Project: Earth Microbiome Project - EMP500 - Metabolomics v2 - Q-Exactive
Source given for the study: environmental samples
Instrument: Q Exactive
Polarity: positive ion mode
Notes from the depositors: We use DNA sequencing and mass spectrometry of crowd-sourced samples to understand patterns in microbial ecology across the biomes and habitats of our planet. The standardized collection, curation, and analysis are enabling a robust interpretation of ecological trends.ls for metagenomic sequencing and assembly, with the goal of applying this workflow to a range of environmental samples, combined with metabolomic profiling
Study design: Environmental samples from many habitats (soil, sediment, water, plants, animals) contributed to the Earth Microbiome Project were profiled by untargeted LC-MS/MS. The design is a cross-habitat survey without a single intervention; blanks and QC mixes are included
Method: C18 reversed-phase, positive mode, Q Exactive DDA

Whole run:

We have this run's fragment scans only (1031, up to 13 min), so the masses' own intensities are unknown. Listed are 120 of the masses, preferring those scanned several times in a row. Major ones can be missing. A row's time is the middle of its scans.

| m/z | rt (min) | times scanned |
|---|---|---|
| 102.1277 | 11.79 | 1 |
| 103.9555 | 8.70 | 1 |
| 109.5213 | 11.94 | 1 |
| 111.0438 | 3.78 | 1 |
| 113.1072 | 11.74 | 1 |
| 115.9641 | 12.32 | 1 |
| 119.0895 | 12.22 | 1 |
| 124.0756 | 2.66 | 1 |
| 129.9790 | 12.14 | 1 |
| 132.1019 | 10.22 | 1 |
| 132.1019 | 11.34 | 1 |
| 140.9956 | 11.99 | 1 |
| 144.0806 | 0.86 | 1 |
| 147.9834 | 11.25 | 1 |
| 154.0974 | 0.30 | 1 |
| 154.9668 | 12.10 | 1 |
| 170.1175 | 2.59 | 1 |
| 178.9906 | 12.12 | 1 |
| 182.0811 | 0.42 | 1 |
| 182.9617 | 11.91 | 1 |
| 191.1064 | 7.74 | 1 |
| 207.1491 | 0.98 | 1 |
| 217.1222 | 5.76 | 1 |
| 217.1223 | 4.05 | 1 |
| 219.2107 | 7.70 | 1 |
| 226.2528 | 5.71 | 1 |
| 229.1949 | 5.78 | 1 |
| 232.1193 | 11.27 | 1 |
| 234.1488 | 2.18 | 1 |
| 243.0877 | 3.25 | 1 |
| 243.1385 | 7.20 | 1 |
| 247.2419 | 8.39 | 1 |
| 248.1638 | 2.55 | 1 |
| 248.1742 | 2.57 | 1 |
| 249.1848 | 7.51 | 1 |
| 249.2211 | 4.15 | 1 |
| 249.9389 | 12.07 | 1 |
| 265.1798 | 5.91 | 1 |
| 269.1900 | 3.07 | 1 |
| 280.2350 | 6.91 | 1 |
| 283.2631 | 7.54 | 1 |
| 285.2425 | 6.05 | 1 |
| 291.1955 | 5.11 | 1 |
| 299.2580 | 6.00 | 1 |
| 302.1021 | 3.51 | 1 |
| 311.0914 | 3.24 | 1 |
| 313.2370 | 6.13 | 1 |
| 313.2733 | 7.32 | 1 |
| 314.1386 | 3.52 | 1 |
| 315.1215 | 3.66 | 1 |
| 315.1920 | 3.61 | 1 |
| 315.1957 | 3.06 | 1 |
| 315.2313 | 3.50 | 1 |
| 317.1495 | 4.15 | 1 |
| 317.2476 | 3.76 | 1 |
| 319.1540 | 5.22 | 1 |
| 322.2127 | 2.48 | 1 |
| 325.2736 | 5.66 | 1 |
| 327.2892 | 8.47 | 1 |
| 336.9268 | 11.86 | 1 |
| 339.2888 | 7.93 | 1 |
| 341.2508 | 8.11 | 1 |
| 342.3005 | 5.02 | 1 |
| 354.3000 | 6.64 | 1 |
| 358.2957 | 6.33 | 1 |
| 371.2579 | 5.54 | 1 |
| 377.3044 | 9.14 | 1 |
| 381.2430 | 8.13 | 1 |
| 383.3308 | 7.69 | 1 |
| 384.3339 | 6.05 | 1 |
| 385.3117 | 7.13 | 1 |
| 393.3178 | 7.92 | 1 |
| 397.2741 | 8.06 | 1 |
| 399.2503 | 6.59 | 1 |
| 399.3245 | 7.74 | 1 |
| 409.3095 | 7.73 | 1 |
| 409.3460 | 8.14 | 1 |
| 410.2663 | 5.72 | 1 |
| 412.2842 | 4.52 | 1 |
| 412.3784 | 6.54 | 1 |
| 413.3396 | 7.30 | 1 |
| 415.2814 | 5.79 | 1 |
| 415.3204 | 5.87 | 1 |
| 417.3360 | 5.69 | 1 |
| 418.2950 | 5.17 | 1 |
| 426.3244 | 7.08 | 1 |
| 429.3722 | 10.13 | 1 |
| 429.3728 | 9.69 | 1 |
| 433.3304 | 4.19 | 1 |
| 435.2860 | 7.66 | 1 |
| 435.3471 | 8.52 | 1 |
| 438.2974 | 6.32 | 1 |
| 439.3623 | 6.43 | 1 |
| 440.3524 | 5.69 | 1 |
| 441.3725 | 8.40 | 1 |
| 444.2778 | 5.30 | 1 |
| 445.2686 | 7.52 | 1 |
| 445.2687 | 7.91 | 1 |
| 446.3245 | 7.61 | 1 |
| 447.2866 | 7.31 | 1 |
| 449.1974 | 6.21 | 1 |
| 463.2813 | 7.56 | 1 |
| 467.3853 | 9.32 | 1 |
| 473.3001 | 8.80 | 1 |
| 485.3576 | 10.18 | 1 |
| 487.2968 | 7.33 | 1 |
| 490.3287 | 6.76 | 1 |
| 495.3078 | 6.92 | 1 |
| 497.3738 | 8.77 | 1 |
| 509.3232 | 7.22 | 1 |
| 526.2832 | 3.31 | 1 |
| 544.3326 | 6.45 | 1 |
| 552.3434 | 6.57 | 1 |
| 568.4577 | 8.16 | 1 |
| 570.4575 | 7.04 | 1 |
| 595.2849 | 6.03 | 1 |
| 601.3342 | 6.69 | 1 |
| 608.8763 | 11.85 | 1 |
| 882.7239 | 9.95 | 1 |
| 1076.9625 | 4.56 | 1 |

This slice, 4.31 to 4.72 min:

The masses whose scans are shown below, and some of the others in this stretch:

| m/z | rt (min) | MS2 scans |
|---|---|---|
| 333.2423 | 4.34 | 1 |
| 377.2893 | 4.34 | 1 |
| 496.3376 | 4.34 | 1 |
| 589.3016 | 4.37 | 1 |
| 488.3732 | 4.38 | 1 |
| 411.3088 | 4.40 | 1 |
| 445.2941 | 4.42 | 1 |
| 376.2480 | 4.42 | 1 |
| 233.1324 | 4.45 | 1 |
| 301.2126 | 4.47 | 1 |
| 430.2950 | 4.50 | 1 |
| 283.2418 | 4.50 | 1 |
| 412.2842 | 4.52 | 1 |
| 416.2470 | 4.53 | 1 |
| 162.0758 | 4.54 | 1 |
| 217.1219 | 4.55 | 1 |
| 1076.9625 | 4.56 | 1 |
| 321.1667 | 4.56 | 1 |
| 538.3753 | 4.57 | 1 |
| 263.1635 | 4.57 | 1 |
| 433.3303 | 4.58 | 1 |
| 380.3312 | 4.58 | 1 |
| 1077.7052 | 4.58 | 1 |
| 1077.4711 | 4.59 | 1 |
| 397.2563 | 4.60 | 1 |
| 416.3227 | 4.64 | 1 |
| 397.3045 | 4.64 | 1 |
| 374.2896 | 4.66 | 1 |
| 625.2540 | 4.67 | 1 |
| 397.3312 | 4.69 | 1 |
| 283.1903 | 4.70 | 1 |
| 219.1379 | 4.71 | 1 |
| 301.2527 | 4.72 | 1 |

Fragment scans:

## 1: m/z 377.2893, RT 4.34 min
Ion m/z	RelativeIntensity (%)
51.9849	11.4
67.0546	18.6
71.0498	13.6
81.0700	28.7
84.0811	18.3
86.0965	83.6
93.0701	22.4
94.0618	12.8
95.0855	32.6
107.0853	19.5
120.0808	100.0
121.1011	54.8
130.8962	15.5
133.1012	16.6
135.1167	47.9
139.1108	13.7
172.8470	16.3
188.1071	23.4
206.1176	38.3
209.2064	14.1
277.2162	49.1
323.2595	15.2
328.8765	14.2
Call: Fragments with one fitting formula: 135.1167 C10H15+, 133.1012 C10H13+, 121.1011 C9H13+, 120.0808 C8H10N+, 107.0853 C8H11+, 95.0855 C7H11+, 93.0701 C7H9+, 86.0965 C5H12N+, 84.0811 C5H10N+, 81.0700 C6H9+, 67.0546 C5H7+. Possible markers: 120.0808 (phenylalanine immonium), 86.0965 (leucine or isoleucine immonium), 84.0811 (lysine or pipecolate immonium). No formula scored well. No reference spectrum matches.

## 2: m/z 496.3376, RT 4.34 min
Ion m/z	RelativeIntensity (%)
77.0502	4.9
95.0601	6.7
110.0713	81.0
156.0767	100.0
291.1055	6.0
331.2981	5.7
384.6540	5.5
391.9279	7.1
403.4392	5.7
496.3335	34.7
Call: Fragments with one fitting formula: 156.0767 C6H10N3O2+, 110.0713 C5H8N3+, 95.0601 C5H7N2+. Possible markers: 110.0713 (histidine immonium). Ranked ion formulas (unconfirmed): C26H46N3O6+ 0.45. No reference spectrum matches.

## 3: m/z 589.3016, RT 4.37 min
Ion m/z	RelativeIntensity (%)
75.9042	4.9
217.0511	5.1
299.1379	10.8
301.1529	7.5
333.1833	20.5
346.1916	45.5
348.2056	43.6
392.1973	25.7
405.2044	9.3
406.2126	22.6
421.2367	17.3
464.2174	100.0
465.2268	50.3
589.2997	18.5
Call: Likely formula C33H40N4O6 ([M+H]+, ion C33H41N4O6+). (p = 0.83). Likely class: Tetrapyrroles and derivatives.
Ranked candidates for C33H40N4O6 [M+H]+:
CC=C1C(=CC2=NC(=Cc3[nH]c(CC4NC(=O)C(CC)=C4C)c(C)c3CCC(=O)O)C(CCC(=O)O)=C2C)NC(=O)C1C (in silico) 10%
other 90%
Peak assignments:
589.2997: C33H41N4O6+ precursor
465.2268: C28H33O6+
464.2174: C26H30N3O5+
421.2367: C27H33O4+
406.2126: C24H28N3O3+
392.1973: C23H26N3O3+
346.1916: C22H24N3O+
333.1833: C21H23N3O+•
299.1379: C17H19N2O3+

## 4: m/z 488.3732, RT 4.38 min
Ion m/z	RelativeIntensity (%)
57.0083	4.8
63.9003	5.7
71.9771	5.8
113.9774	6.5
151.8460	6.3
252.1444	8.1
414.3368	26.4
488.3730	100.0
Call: Tentative composition C30H50NO4+.

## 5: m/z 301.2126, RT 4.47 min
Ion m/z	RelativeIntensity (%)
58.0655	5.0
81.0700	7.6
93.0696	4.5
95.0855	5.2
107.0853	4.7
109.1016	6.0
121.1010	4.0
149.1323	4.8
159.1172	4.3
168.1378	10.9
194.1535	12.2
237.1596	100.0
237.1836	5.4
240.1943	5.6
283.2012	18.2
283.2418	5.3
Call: Neutral losses: H2O to 283.2012. Ranked ion formulas (unconfirmed): C15H29N2O4+ 0.86. The first would be C15H28N2O4 as [M+H]+. Under C15H29N2O4+: fragments: 283.2012 C15H27N2O3+, 237.1596 C13H21N2O2+, 194.1535 C12H20NO+, 168.1378 C10H18NO+, 159.1172 C12H15+, 149.1323 C11H17+, 121.1010 C9H13+, 109.1016 C8H13+, 107.0853 C8H11+, 95.0855 C7H11+, 93.0696 C7H9+, 81.0700 C6H9+, 58.0655 C3H8N+. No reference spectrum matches.

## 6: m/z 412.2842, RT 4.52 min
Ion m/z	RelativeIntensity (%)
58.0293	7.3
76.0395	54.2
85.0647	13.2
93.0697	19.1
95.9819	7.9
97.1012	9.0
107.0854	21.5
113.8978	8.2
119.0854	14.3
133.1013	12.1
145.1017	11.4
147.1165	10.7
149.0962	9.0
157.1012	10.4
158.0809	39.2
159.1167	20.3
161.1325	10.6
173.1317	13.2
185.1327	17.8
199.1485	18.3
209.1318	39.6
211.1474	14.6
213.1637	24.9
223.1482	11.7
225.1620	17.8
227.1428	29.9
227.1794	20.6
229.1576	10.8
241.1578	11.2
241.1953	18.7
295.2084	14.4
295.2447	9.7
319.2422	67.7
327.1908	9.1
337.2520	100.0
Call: Likely formula C26H41NO5 ([M+H-2H2O]+, ion C26H38NO3+). (p = 0.88). Likely class: Steroids and steroid derivatives.
Peak assignments:
337.2520: C24H33O+ loss of C2H5NO2
319.2422: C24H31+ loss of C2H7NO3
241.1953: C18H25+
241.1578: C17H21O+
227.1794: C17H23+
227.1428: C16H19O+
223.1482: C17H19+
213.1637: C16H21+
211.1474: C16H19+
209.1318: C16H17+
199.1485: C15H19+
185.1327: C14H17+
173.1317: C13H17+
161.1325: C12H17+
159.1167: C12H15+
158.0809: C7H12NO3+
157.1012: C12H13+
149.0962: C10H13O+
147.1165: C11H15+
145.1017: C11H13+
133.1013: C10H13+
119.0854: C9H11+
107.0854: C8H11+
97.1012: C7H13+
93.0697: C7H9+
85.0647: C5H9O+
76.0395: C2H6NO2+
58.0293: C2H4NO+

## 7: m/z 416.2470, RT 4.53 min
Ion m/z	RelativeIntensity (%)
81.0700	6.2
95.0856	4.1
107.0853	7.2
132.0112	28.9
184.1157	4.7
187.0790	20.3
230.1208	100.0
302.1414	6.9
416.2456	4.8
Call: Ranked ion formulas (unconfirmed): C21H38NO5S+ 0.77. The first would be C21H37NO5S as [M+H]+. Under C21H38NO5S+: assigned ions: 302.1414 C14H24NO4S+, 230.1208 C11H20NO2S+, 187.0790 C9H15O2S+, 184.1157 C10H18NS+, 132.0112 C4H6NO2S+, 107.0853 C8H11+, 95.0856 C7H11+, 81.0700 C6H9+. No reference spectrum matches.

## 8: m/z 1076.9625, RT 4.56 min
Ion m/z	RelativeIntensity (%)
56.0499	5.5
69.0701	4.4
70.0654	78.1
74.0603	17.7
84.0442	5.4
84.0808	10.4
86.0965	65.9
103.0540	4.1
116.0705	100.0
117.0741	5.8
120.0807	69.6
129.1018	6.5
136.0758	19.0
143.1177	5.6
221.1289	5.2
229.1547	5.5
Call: Fragments with one fitting formula: 143.1177 C7H15N2O+, 136.0758 C8H10NO+, 129.1018 C6H13N2O+, 120.0807 C8H10N+, 116.0705 C5H10NO2+, 86.0965 C5H12N+, 84.0808 C5H10N+, 84.0442 C4H6NO+, 74.0603 C3H8NO+, 70.0654 C4H8N+, 56.0499 C3H6N+. Possible markers: 136.0758 (tyrosine immonium), 120.0807 (phenylalanine immonium), 86.0965 (leucine or isoleucine immonium). No formula scored well. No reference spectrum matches.

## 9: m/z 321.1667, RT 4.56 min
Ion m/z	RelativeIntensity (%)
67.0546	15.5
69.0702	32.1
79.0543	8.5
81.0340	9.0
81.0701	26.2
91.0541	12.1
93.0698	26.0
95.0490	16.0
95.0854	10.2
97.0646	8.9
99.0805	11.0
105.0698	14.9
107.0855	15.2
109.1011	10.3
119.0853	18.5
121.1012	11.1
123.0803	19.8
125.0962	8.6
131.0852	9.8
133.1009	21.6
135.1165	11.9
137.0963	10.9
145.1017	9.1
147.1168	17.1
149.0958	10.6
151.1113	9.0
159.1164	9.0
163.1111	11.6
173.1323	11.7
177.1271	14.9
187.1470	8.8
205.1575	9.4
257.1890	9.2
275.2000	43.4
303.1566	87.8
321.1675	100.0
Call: Tentative composition C16H26NaO5+. Another ion of the same compound would help confirm this. (p = 0.68).
Peak assignments:
321.1675: C16H26NaO5+ precursor
303.1566: C16H24NaO4+ loss of H2O
177.1271: C12H17O+
173.1323: C13H17+
163.1111: C11H15O+
159.1164: C12H15+
151.1113: C10H15O+
149.0958: C10H13O+
147.1168: C11H15+
145.1017: C11H13+
137.0963: C9H13O+
135.1165: C10H15+
133.1009: C10H13+
131.0852: C10H11+
125.0962: C8H13O+
123.0803: C8H11O+
121.1012: C9H13+
119.0853: C9H11+
109.1011: C8H13+
107.0855: C8H11+
105.0698: C8H9+
99.0805: C6H11O+
97.0646: C6H9O+
95.0854: C7H11+
95.0490: C6H7O+
93.0698: C7H9+
91.0541: C7H7+
81.0701: C6H9+
81.0340: C5H5O+
79.0543: C6H7+
69.0702: C5H9+
67.0546: C5H7+

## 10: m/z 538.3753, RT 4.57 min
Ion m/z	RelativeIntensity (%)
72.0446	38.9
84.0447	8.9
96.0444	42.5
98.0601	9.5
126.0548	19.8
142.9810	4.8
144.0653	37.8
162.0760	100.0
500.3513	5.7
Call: Tentative composition C30H52NO7+. (p = 0.62). Likely class: Steroids and steroid derivatives.
Peak assignments:
162.0760: C6H12NO4+
144.0653: C6H10NO3+
126.0548: C6H8NO2+
98.0601: C5H8NO+
96.0444: C5H6NO+
84.0447: C4H6NO+
72.0446: C3H6NO+

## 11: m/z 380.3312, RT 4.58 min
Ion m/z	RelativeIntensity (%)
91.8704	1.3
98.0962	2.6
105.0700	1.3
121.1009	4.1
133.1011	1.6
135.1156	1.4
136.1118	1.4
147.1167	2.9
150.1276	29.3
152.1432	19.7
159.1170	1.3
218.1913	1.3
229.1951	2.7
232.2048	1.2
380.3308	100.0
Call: Ranked ion formulas (unconfirmed): C27H42N+ 0.81. Under C27H42N+: peaks explained: 229.1951 C17H25+, 159.1170 C12H15+, 152.1432 C10H18N+, 150.1276 C10H16N+, 147.1167 C11H15+, 136.1118 C9H14N+, 133.1011 C10H13+, 121.1009 C9H13+, 105.0700 C8H9+, 98.0962 C6H12N+. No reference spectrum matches.

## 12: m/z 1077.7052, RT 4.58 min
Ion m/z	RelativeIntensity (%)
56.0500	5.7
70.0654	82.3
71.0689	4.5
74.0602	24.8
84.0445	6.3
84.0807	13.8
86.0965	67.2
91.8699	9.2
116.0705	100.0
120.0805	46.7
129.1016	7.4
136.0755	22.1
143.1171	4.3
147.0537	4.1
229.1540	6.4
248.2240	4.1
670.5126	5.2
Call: Fragments with one fitting formula: 136.0755 C8H10NO+, 120.0805 C8H10N+, 116.0705 C5H10NO2+, 86.0965 C5H12N+, 84.0807 C5H10N+, 84.0445 C4H6NO+, 74.0602 C3H8NO+, 70.0654 C4H8N+, 56.0500 C3H6N+. Possible markers: 136.0755 (tyrosine immonium), 120.0805 (phenylalanine immonium), 86.0965 (leucine or isoleucine immonium). No formula scored well. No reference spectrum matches.

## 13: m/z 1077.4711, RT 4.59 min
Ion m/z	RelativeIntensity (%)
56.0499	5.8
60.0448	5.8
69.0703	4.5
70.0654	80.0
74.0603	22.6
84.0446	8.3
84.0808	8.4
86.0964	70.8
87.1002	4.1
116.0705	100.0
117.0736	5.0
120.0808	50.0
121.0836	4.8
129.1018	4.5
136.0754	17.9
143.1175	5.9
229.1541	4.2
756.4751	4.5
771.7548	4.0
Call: Fragments with one fitting formula: 143.1175 C7H15N2O+, 136.0754 C8H10NO+, 120.0808 C8H10N+, 116.0705 C5H10NO2+, 86.0964 C5H12N+, 84.0808 C5H10N+, 84.0446 C4H6NO+, 74.0603 C3H8NO+, 70.0654 C4H8N+, 60.0448 C2H6NO+, 56.0499 C3H6N+. Possible markers: 136.0754 (tyrosine immonium), 120.0808 (phenylalanine immonium), 86.0964 (leucine or isoleucine immonium). No formula scored well. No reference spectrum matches.

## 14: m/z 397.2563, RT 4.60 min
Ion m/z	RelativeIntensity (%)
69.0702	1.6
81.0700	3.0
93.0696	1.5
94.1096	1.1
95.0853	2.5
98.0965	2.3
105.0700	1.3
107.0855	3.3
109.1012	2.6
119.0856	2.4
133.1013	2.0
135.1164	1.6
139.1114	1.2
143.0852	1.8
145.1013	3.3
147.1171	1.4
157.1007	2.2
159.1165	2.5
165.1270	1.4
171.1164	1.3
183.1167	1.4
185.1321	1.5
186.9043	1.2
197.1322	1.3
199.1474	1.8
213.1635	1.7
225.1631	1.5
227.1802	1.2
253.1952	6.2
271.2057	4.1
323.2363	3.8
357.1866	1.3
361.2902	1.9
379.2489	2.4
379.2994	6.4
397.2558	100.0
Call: Fragments with one fitting formula: 171.1164 C13H15+, 165.1270 C11H17O+, 159.1165 C12H15+, 157.1007 C12H13+, 147.1171 C11H15+, 145.1013 C11H13+, 143.0852 C11H11+, 139.1114 C9H15O+, 135.1164 C10H15+, 133.1013 C10H13+, 119.0856 C9H11+, 109.1012 C8H13+, 107.0855 C8H11+, 105.0700 C8H9+, 98.0965 C6H12N+, 95.0853 C7H11+, 93.0696 C7H9+, 81.0700 C6H9+, 69.0702 C5H9+. No formula scored well. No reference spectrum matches.

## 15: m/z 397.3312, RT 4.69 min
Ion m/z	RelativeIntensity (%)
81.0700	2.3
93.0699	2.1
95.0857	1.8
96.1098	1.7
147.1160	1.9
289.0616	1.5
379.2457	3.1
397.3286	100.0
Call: Tentative composition C24H45O4+. (p = 0.80).
Ranked candidates for C24H44O4 [M+H]+:
butyl (Z,12R)-12-acetyloxyoctadec-9-enoate, CCCCCCC(CC=CCCCCCCCC(=O)OCCCC)OC(C)=O 16%
2,2-bis(hydroxymethyl)butyl (9E,12E)-octadeca-9,12-dienoate, CCCCCC=CCC=CCCCCCCCC(=O)OCC(CC)(CO)CO 13%
tert-butyl 12-acetyloxyoctadec-9-enoate, CCCCCCC(CC=CCCCCCCCC(=O)OC(C)(C)C)OC(C)=O 5%
12-hexanoyloxyoctadec-9-enoic acid, CCCCCCC(CC=CCCCCCCCC(=O)O)OC(=O)CCCCC 3%
other 63%
Peak assignments:
397.3286: C24H45O4+ precursor
147.1160: C11H15+
95.0857: C7H11+
93.0699: C7H9+
81.0700: C6H9+

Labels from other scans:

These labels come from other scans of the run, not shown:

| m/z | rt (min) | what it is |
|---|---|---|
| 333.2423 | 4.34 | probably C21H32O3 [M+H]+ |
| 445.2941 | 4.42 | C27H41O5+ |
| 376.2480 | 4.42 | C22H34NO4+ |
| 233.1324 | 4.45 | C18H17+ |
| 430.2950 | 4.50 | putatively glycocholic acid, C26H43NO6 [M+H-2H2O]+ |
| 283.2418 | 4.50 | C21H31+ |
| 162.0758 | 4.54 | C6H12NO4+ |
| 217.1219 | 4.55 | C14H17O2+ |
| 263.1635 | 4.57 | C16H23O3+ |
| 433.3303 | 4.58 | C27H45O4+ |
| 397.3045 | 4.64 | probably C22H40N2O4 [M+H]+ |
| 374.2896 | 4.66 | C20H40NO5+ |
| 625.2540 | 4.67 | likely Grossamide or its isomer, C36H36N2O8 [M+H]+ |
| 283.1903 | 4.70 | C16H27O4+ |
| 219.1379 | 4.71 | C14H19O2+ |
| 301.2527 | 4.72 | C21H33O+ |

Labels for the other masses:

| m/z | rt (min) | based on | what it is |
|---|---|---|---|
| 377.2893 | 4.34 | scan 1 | unassigned |
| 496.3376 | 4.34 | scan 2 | unassigned |
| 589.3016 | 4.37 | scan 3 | probably C33H40N4O6 [M+H]+ |
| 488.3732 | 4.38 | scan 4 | tentatively C30H50NO4+ |
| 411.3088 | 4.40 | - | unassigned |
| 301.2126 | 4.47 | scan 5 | unassigned |
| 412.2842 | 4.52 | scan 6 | probably C26H41NO5 [M+H-2H2O]+ |
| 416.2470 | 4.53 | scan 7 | unassigned |
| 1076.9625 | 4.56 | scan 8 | unassigned |
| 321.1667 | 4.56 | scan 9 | tentatively C16H26NaO5+ |
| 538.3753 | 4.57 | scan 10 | tentatively C30H52NO7+ |
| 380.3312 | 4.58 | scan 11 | unassigned |
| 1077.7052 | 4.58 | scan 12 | unassigned |
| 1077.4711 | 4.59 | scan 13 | unassigned |
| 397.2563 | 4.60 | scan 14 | unassigned |
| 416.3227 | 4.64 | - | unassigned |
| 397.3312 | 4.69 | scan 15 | tentatively C24H45O4+ |